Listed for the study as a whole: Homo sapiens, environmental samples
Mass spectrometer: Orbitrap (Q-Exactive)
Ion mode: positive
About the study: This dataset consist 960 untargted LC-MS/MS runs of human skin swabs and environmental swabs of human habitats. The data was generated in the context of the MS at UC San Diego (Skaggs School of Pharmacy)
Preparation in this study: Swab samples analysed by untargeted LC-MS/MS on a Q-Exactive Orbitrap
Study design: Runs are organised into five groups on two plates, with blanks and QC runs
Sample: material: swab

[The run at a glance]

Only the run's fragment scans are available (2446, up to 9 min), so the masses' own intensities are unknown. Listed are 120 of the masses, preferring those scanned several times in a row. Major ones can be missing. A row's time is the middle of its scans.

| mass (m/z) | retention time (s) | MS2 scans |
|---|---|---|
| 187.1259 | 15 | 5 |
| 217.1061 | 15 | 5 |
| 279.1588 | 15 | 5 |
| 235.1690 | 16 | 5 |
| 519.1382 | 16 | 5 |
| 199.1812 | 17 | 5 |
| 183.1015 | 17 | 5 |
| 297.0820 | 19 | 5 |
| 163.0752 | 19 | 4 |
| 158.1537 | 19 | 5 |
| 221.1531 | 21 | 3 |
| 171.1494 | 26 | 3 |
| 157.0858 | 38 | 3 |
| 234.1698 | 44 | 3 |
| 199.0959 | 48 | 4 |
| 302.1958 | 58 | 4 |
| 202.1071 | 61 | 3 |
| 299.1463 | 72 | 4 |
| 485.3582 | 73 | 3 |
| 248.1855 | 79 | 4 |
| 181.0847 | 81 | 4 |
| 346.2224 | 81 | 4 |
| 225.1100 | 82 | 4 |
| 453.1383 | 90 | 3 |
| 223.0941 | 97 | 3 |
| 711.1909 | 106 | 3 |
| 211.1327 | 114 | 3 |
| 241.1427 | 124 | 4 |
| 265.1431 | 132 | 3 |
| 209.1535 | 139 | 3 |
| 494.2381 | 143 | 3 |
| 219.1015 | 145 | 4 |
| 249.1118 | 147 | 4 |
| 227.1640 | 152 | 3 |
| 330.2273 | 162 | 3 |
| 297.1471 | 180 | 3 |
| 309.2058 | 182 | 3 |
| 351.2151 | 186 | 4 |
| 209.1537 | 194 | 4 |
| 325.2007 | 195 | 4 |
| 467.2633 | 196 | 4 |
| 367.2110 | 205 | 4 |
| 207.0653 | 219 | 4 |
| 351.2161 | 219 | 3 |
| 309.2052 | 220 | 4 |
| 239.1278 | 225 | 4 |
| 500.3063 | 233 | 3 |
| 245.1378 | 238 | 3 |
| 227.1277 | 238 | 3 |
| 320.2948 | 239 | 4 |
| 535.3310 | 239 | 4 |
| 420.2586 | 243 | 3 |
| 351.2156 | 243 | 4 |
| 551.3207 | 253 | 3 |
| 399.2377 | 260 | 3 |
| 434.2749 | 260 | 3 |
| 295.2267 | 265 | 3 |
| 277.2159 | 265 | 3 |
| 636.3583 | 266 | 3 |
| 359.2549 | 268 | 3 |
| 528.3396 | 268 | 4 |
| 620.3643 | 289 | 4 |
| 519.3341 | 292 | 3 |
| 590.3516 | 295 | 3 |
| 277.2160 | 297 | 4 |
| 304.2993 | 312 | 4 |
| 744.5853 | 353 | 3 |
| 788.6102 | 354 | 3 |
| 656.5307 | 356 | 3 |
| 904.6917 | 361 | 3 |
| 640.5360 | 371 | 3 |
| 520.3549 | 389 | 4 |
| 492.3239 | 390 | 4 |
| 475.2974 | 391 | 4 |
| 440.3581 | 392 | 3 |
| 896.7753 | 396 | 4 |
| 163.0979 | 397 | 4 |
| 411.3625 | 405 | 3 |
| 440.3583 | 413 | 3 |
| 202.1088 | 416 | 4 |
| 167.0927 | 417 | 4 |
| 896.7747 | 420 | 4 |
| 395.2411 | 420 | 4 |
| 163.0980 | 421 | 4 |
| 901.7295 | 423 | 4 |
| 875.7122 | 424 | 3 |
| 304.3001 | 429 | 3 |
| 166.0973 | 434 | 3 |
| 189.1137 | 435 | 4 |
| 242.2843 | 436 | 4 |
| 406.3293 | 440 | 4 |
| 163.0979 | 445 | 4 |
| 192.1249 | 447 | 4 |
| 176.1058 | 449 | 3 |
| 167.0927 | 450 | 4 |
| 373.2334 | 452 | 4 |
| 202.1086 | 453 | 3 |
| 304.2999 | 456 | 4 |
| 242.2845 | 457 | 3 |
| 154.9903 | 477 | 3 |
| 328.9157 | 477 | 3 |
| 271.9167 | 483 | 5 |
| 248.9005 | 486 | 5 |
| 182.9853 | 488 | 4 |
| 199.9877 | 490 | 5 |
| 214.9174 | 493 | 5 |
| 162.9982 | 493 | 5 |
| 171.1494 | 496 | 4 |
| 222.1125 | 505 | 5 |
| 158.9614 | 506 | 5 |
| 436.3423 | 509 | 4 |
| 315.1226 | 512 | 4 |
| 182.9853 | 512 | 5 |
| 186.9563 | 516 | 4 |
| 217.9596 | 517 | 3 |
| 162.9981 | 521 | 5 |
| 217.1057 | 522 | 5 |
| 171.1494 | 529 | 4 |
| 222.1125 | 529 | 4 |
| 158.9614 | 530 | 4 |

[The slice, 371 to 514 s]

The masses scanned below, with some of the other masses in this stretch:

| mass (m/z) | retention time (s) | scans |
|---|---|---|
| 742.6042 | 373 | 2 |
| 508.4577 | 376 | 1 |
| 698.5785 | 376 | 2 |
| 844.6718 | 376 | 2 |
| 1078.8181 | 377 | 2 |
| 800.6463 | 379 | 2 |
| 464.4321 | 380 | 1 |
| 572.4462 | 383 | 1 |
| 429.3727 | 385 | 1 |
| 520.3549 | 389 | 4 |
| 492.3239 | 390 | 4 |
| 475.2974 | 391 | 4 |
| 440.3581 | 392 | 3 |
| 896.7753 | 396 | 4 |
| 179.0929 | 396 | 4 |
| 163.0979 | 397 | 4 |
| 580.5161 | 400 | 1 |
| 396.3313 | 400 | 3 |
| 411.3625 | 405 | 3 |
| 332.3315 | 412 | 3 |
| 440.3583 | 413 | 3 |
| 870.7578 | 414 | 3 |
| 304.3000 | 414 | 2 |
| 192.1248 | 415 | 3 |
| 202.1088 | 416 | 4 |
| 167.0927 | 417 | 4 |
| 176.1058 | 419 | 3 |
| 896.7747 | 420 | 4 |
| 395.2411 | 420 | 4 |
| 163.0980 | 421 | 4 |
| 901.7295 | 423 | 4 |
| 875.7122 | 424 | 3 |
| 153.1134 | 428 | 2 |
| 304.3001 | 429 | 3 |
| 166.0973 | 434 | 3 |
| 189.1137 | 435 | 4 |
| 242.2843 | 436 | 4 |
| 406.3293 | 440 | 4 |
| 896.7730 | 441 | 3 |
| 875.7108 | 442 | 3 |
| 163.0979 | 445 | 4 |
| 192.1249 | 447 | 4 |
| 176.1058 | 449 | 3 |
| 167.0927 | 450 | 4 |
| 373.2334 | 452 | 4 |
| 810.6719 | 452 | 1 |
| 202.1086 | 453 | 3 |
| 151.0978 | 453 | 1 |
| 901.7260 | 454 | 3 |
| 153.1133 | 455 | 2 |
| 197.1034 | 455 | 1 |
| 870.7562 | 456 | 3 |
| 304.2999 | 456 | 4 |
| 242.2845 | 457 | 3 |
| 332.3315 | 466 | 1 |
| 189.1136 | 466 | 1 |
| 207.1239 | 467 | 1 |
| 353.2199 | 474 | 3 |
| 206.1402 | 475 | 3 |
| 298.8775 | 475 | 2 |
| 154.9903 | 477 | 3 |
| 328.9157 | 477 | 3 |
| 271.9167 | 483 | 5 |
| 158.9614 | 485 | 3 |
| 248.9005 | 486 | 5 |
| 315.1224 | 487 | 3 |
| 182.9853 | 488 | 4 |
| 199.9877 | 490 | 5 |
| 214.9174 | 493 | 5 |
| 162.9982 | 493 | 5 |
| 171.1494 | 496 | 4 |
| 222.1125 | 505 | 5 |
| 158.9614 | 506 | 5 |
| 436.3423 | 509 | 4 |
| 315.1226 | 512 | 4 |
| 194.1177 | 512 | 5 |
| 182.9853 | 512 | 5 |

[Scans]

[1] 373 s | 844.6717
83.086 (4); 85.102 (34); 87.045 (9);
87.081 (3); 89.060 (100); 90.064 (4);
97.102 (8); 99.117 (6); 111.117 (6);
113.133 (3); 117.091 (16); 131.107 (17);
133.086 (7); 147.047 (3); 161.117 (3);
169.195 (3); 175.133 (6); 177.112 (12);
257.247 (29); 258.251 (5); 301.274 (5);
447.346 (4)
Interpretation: Peaks explained: 257.247 C16H33O2+, 131.107 C7H15O2+, 117.091 C6H13O2+, 85.102 C6H13+. Ion C44H94NO13+, likely [M+NH4]+ of C44H90O13; structure open. Confidence 0.94.
Ranked candidates for C44H90O13 [M+NH4]+:
CCCCCCCCCCCCCCOCC(C)OCC(C)OCC(C)OCC(C)OCC(C)OCC(C)OCCOCCOCCOCCOCCOCCO (11%)
something else (89%)

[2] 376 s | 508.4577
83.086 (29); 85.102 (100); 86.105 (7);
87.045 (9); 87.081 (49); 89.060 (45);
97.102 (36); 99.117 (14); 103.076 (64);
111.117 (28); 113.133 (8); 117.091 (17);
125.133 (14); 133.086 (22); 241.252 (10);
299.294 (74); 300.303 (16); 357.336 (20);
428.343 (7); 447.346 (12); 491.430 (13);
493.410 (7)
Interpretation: Ion C28H62NO6+, likely [M+NH4]+ of C28H58O6; structure open. Confidence 0.92.

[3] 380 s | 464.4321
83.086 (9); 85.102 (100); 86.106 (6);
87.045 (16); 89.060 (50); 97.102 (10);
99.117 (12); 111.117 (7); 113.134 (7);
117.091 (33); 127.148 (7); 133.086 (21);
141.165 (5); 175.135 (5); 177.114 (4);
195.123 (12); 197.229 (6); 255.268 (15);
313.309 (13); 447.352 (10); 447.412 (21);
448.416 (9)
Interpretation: Assigned ions: 117.091 C6H13O2+, 87.045 C4H7O2+, 85.102 C6H13+. Ion C26H58NO5+, likely [M+NH4]+ of C26H54O5; structure open. Confidence 0.96. Likely class: Organooxygen compounds.
Ranked candidates for C26H54O5 [M+NH4]+:
CCCCCCCCCCCCCCOCC(C)OCC(C)OCC(C)OCC(C)O (in silico) (19%)
something else (81%)

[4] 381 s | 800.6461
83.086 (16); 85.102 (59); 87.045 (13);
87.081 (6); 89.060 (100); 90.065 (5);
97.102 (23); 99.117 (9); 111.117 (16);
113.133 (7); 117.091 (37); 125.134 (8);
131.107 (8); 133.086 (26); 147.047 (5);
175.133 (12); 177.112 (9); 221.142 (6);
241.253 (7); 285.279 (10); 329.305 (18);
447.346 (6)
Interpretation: Peaks explained: 329.305 C20H41O3+, 117.091 C6H13O2+, 111.117 C8H15+, 97.102 C7H13+, 85.102 C6H13+, 83.086 C6H11+. Ion C42H90NO12+, likely [M+NH4]+ of C42H86O12; structure open. Confidence 0.93.
Ranked candidates for C42H86O12 [M+NH4]+:
CCCCCCCCCCCCCCOCC(C)OCC(C)OCC(C)OCC(C)OCC(C)OCC(C)OCCOCCOCCOCCOCCO (25%)
something else (75%)

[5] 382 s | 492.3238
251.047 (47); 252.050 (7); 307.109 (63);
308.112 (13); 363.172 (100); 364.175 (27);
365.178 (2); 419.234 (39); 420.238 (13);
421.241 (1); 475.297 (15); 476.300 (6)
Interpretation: Fragment formulas: 475.297 C28H44O4P+, 419.234 C24H36O4P+, 363.172 C20H28O4P+, 307.109 C16H20O4P+, 251.047 C12H12O4P+. [M+NH4]+ of C28H43O4P; best candidate, uncertain: bis(2,4-ditert-butylphenyl) hydrogen phosphate, CC(C)(C)c1ccc(OP(=O)(O)Oc2ccc(C(C)(C)C)cc2C(C)(C)C)c(C(C)(C)C)c1. Confidence 0.64. Likely class: Organic phosphoric acids and derivatives.
Ranked candidates for C28H43O4P [M+NH4]+:
bis(2,4-ditert-butylphenyl) hydrogen phosphate, CC(C)(C)c1ccc(OP(=O)(O)Oc2ccc(C(C)(C)C)cc2C(C)(C)C)c(C(C)(C)C)c1 (64%)
bis(2,6-ditert-butylphenyl) hydrogen phosphate, CC(C)(C)c1cccc(C(C)(C)C)c1OP(=O)(O)Oc1c(C(C)(C)C)cccc1C(C)(C)C (4%)
bis(3,5-ditert-butylphenyl) hydrogen phosphate, CC(C)(C)c1cc(OP(=O)(O)Oc2cc(C(C)(C)C)cc(C(C)(C)C)c2)cc(C(C)(C)C)c1 (3%)
something else (29%)

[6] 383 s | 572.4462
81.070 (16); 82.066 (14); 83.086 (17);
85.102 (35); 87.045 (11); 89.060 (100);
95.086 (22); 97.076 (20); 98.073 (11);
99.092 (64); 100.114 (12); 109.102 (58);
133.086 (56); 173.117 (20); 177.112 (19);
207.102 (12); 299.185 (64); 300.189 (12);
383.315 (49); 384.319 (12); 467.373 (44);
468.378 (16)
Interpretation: Low-mass fragments fit 133.086 C6H13O3+, 109.102 C8H13+, 99.092 C5H11N2+, 89.060 C4H9O2+, 85.102 C6H13+.

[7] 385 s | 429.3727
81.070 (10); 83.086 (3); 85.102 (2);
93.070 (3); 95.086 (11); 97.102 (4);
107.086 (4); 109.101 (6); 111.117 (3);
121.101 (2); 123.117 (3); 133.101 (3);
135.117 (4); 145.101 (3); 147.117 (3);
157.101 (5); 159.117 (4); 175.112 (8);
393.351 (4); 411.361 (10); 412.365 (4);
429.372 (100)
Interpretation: Assigned product ions: 411.361 C29H47O+, 175.112 C12H15O+, 157.101 C12H13+, 109.101 C8H13+, 95.086 C7H11+, 81.070 C6H9+. Ion formula C29H49O2+; adduct and structure open. Confidence 1.00. Likely class: Steroids and steroid derivatives.

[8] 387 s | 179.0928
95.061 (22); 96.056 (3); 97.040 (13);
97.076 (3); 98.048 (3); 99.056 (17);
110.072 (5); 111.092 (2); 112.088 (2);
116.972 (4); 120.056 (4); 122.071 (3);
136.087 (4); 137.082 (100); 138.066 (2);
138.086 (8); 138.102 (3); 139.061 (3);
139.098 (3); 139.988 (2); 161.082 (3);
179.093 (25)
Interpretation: Assigned ions: 137.082 C6H9N4+, 99.056 C4H7N2O+, 95.061 C5H7N2+. Ion formula C8H11N4O+; adduct and structure open. Confidence 0.96.

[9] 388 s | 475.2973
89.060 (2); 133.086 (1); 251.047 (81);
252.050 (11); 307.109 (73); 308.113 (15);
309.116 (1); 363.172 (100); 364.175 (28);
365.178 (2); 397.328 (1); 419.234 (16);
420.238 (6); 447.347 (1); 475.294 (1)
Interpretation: Comes out with scan 5, and the two masses fit one molecule, C28H43O4P, as [M+NH4]+ there and [M+H]+ here. That would make the ion C28H44O4P+.

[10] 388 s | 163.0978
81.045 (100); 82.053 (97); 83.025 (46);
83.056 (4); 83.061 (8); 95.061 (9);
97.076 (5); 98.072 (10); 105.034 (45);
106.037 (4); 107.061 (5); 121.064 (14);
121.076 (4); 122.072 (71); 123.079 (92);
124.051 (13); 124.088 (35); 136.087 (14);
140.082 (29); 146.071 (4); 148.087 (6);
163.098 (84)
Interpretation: Ion formula C8H11N4+; adduct and structure open. Confidence 1.00.

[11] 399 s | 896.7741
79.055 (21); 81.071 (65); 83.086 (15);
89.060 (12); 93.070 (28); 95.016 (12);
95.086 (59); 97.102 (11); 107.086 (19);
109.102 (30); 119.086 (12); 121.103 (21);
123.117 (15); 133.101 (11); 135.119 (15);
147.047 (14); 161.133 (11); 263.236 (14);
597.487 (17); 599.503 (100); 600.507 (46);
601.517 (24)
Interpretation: Fragments: 599.503 C39H67O4+, 109.102 C8H13+, 95.086 C7H11+, 81.071 C6H9+. Ion C57H102NO6+, likely [M+NH4]+ of C57H98O6; structure open. Confidence 0.97.

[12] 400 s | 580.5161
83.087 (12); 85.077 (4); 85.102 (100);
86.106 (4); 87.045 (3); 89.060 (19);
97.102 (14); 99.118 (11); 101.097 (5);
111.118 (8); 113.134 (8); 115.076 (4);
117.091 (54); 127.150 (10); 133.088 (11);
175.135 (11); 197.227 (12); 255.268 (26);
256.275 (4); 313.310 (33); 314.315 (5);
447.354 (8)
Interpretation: Peaks explained: 117.091 C6H13O2+, 85.102 C6H13+. Ion C32H70NO7+, likely [M+NH4]+ of C32H66O7; structure open. Confidence 0.93. Likely class: Organooxygen compounds.
Ranked candidates for C32H66O7 [M+NH4]+:
CCCCCCCCCCCCCCOCC(C)OCC(C)OCC(C)OCC(C)OCC(C)OCC(C)O (in silico) (19%)
something else (81%)

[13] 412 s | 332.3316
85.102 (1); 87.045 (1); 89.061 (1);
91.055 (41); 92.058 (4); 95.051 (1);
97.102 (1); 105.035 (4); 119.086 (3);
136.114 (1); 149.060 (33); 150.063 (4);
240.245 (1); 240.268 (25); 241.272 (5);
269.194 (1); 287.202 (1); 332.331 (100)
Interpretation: Fragments: 240.268 C16H34N+, 91.055 C7H7+. Ion formula C23H42N+; adduct and structure open. Confidence 1.00. Likely class: Benzene and substituted derivatives.

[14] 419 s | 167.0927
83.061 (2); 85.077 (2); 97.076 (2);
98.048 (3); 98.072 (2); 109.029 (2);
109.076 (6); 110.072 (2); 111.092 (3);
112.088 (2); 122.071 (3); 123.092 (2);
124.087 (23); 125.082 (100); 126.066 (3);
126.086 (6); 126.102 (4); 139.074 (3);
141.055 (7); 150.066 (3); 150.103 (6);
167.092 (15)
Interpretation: Assigned product ions: 125.082 C5H9N4+, 124.087 C6H10N3+, 109.076 C6H9N2+. Ion C7H11N4O+, likely [M+H]+ of C7H10N4O; structure open. Confidence 0.94.
Ranked candidates for C7H10N4O [M+H]+:
CC(=O)Nc1nc(C)nc(C)n1 (in silico) (6%)
CC(=O)Nc1nnc(C)c(C)n1 (in silico) (5%)
N-[6-(methylamino)pyrimidin-4-yl]acetamide, CNc1cc(NC(C)=O)ncn1 (4%)
something else (85%)

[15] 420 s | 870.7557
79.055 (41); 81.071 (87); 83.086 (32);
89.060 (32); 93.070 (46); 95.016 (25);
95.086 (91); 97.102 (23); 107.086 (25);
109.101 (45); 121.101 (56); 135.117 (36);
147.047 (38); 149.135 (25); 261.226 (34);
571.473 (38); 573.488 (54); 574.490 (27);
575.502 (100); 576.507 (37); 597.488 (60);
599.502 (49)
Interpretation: Fragments: 597.488 C39H65O4+, 575.502 C37H67O4+, 95.086 C7H11+, 81.071 C6H9+. Lipid: TG 52:5 (C55H96O6, [M+NH4]+).

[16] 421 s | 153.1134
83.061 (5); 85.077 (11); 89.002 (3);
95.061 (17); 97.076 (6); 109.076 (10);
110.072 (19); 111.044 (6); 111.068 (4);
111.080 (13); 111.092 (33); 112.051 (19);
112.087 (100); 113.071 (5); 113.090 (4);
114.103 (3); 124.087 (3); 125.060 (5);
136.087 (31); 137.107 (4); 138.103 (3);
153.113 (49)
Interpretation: Fragment formulas: 136.087 C7H10N3+, 112.087 C5H10N3+, 111.092 C6H11N2+, 110.072 C5H8N3+, 95.061 C5H7N2+, 85.077 C4H9N2+. Ion formula C7H13N4+; adduct and structure open. Confidence 1.00.

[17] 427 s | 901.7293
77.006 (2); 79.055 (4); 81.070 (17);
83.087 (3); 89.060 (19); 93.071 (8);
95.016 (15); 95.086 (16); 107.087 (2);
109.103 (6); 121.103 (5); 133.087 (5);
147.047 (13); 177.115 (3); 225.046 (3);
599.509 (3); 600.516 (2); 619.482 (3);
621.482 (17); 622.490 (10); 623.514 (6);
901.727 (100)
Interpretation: Low-mass fragments fit 95.086 C7H11+, 89.060 C4H9O2+, 81.070 C6H9+.

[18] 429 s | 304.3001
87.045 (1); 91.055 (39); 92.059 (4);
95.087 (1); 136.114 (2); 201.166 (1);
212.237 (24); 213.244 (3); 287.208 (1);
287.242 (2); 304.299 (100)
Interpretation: Assigned ions: 212.237 C14H30N+, 91.055 C7H7+. Benzododecinium, CCCCCCCCCCCC[N+](C)(C)Cc1ccccc1 or a close isomer (C21H38N, [M]+). Confidence 0.94. Likely class: Benzene and substituted derivatives.

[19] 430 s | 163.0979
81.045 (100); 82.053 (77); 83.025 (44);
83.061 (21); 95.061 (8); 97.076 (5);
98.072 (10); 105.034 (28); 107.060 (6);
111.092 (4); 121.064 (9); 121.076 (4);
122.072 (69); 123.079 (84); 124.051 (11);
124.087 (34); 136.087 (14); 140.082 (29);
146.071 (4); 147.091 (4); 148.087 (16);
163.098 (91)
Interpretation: Peaks explained: 124.087 C6H10N3+, 122.072 C6H8N3+, 81.045 C4H5N2+. Ion formula C8H11N4+; adduct and structure open. Confidence 1.00.

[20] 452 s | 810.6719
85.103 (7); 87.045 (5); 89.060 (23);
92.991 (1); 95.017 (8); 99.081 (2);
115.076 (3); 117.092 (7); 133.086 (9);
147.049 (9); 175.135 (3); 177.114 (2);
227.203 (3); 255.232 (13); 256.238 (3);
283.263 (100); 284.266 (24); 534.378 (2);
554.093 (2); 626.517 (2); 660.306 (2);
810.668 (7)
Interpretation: Low-mass fragments fit 133.086 C6H13O3+, 89.060 C4H9O2+.

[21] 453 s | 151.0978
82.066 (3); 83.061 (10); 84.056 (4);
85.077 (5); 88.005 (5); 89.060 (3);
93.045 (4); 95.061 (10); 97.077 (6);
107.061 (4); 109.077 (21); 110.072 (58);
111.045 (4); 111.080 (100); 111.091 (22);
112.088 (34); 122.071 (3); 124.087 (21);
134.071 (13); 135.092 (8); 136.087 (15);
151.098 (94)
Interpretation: Ion formula C7H11N4+; adduct and structure open. Confidence 0.99.

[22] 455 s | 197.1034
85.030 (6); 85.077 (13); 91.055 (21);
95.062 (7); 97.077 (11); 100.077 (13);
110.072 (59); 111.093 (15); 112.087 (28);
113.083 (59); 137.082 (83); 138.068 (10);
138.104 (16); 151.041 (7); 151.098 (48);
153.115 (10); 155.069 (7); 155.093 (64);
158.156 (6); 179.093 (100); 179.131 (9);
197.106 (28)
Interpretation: Assigned ions: 179.093 C8H11N4O+, 155.093 C6H11N4O+, 137.082 C6H9N4+, 110.072 C5H8N3+. Ion C8H13N4O2+, likely [M+H]+ of C8H12N4O2; structure open. Confidence 0.88.

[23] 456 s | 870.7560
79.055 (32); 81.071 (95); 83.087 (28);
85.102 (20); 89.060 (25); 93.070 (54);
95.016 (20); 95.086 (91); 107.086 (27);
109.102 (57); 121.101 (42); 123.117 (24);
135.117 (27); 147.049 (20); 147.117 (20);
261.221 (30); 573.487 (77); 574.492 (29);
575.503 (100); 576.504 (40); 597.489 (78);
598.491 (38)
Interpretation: Fragment formulas: 597.489 C39H65O4+, 575.503 C37H67O4+, 95.086 C7H11+, 81.071 C6H9+. Level 3: TG 52:5 | C55H96O6 | [M+NH4]+.

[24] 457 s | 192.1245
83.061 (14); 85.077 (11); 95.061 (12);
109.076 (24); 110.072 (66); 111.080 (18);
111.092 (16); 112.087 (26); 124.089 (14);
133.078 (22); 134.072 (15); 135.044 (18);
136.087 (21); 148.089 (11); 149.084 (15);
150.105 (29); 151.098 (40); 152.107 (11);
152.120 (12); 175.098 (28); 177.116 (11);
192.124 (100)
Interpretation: Ion formula C9H14N5+; adduct and structure open. Confidence 1.00.

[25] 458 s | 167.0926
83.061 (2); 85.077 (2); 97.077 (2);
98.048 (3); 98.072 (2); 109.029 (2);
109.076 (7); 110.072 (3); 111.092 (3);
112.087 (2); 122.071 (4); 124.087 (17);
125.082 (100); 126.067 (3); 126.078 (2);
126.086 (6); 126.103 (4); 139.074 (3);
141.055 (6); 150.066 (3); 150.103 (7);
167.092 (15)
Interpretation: Fragment formulas: 125.082 C5H9N4+, 124.087 C6H10N3+. Ion formula C7H11N4O+; adduct and structure open. Confidence 0.98. Likely class: Organonitrogen compounds.

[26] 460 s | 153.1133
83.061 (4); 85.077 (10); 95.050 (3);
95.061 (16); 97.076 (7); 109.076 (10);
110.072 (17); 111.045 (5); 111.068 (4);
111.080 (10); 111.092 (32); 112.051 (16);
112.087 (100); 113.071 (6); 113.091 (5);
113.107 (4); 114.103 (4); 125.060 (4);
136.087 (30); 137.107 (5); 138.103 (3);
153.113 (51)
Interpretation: Fragment formulas: 112.087 C5H10N3+, 111.092 C6H11N2+. Ion formula C7H13N4+; adduct and structure open. Confidence 1.00.

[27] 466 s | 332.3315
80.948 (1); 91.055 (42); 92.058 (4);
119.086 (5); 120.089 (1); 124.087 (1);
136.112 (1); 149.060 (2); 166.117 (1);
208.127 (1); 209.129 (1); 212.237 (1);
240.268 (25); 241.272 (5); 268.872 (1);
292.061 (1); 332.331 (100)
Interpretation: Assigned product ions: 240.268 C16H34N+, 119.086 C9H11+, 91.055 C7H7+. Ion formula C23H42N+; adduct and structure open. Confidence 1.00. Likely class: Benzene and substituted derivatives.

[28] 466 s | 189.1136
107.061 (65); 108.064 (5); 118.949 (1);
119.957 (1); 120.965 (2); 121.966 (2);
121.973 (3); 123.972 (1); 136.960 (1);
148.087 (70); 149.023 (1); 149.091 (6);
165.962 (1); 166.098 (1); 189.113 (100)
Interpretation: Fragment formulas: 148.087 C8H10N3+, 107.061 C6H7N2+. Ion formula C10H13N4+; adduct and structure open. Confidence 1.00.

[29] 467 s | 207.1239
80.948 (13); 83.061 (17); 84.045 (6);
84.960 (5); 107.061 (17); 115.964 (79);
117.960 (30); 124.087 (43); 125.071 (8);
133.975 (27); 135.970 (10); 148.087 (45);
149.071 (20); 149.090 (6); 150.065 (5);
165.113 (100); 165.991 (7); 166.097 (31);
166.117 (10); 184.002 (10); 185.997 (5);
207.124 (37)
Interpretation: Fragments: 165.113 C8H13N4+, 148.087 C8H10N3+, 124.087 C6H10N3+. Ion formula C10H15N4O+; adduct and structure open. Confidence 0.95.

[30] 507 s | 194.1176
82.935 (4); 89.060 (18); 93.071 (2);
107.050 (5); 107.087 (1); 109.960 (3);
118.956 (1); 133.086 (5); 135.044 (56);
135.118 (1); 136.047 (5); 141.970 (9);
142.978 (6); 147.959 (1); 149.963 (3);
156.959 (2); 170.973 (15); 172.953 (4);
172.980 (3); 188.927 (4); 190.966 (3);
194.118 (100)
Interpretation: Peaks explained: 135.044 C8H7O2+, 107.050 C7H7O+. Ion formula C11H16NO2+; adduct and structure open. Confidence 0.90.

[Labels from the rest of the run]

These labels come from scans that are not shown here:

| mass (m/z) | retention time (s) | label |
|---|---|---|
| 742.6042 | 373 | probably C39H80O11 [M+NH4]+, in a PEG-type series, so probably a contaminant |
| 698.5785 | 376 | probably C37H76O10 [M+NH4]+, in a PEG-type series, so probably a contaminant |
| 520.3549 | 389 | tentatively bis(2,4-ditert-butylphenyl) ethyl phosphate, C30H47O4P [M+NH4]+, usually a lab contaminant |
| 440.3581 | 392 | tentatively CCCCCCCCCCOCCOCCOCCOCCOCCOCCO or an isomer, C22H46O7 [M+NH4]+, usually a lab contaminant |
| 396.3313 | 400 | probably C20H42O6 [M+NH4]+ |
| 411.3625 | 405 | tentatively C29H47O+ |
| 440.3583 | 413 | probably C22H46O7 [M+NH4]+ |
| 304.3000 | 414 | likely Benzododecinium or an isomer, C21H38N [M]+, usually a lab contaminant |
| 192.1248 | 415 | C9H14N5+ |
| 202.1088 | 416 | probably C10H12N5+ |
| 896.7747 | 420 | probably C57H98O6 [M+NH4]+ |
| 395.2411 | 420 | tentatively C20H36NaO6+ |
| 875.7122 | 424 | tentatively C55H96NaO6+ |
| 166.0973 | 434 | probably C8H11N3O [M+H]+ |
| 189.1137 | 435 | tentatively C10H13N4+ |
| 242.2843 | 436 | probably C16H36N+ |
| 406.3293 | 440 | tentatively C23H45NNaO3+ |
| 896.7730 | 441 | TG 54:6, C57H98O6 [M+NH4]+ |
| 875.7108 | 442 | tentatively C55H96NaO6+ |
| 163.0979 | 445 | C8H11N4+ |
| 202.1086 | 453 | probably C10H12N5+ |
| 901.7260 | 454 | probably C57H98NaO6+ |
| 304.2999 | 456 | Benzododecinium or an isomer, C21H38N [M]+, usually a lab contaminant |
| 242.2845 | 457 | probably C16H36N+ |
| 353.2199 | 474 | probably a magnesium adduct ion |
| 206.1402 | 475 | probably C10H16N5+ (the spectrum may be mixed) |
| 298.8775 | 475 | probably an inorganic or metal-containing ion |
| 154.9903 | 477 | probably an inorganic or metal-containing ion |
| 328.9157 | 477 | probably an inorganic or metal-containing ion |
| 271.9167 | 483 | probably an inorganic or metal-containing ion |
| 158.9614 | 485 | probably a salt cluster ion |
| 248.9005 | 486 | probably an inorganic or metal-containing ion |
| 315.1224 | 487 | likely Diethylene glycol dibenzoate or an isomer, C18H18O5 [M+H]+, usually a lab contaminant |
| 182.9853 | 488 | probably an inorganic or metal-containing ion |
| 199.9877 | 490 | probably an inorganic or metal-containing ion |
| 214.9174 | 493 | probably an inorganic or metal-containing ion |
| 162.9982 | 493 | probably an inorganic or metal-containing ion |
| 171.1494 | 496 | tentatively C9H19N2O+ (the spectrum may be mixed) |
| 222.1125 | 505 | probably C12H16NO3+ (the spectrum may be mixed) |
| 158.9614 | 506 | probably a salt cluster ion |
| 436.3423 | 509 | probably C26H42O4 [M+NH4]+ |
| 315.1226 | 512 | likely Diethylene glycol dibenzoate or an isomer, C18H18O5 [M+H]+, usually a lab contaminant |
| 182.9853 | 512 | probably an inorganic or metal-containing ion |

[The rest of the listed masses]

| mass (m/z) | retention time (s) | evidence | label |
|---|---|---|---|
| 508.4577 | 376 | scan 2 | probably C28H58O6 [M+NH4]+, in a PEG-type series, so probably a contaminant |
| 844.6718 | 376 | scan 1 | probably C44H90O13 [M+NH4]+, in a PEG-type series, so probably a contaminant |
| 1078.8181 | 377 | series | probably a PEG-type polymer or detergent, in a series 44.026 Da apart in neutral mass |
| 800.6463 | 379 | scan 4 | probably C42H86O12 [M+NH4]+, in a PEG-type series, so probably a contaminant |
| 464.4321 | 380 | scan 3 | probably C26H54O5 [M+NH4]+, in a PEG-type series, so probably a contaminant |
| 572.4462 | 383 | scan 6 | unlabelled |
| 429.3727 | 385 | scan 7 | C29H49O2+ |
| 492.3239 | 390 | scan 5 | tentatively bis(2,4-ditert-butylphenyl) hydrogen phosphate, C28H43O4P [M+NH4]+, usually a lab contaminant |
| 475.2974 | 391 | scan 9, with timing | probably [M+H]+ of the molecule that gives 492.3239 (C28H43O4P), usually a lab contaminant |
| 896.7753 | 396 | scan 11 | probably C57H98O6 [M+NH4]+ |
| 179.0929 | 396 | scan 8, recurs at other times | C8H11N4O+ (perhaps background, or a peak's tail) |
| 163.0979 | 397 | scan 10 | C8H11N4+ |
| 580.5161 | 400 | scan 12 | probably C32H66O7 [M+NH4]+, in a PEG-type series, so probably a contaminant |
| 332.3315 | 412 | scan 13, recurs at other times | C23H42N+ (perhaps background, or a peak's tail) |
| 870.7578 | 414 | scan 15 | TG 52:5, C55H96O6 [M+NH4]+ |
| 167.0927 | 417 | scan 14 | probably C7H10N4O [M+H]+ |
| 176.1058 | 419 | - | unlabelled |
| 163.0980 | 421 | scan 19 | C8H11N4+ |
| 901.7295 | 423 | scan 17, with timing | probably [M+Na]+ of the molecule that gives 896.7747 (C57H98O6) |
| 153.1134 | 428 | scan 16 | C7H13N4+ |
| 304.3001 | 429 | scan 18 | Benzododecinium or an isomer, C21H38N [M]+, usually a lab contaminant |
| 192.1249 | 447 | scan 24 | C9H14N5+ |
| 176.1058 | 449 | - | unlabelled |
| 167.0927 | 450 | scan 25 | C7H11N4O+ |
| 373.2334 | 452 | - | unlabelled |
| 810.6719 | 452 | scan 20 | unlabelled |
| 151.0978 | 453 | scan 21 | C7H11N4+ |
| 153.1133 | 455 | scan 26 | C7H13N4+ |
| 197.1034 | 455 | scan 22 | probably C8H12N4O2 [M+H]+ |
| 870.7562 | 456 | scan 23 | TG 52:5, C55H96O6 [M+NH4]+ |
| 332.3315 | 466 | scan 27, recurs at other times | C23H42N+ (perhaps background, or a peak's tail) |
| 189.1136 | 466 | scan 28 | C10H13N4+ |
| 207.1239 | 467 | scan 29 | C10H15N4O+ |
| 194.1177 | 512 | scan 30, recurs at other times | C11H16NO2+ (perhaps background, or a peak's tail) |

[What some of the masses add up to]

- At 390 s, 2 masses probably come from one molecule, tentatively bis(2,4-ditert-butylphenyl) hydrogen phosphate (C28H43O4P), usually a lab contaminant: 492.3239 [M+NH4]+ and 475.2974 [M+H]+.
- At 420 s, 2 masses probably come from one molecule, C57H98O6: 896.7747 [M+NH4]+ and 901.7295 [M+Na]+.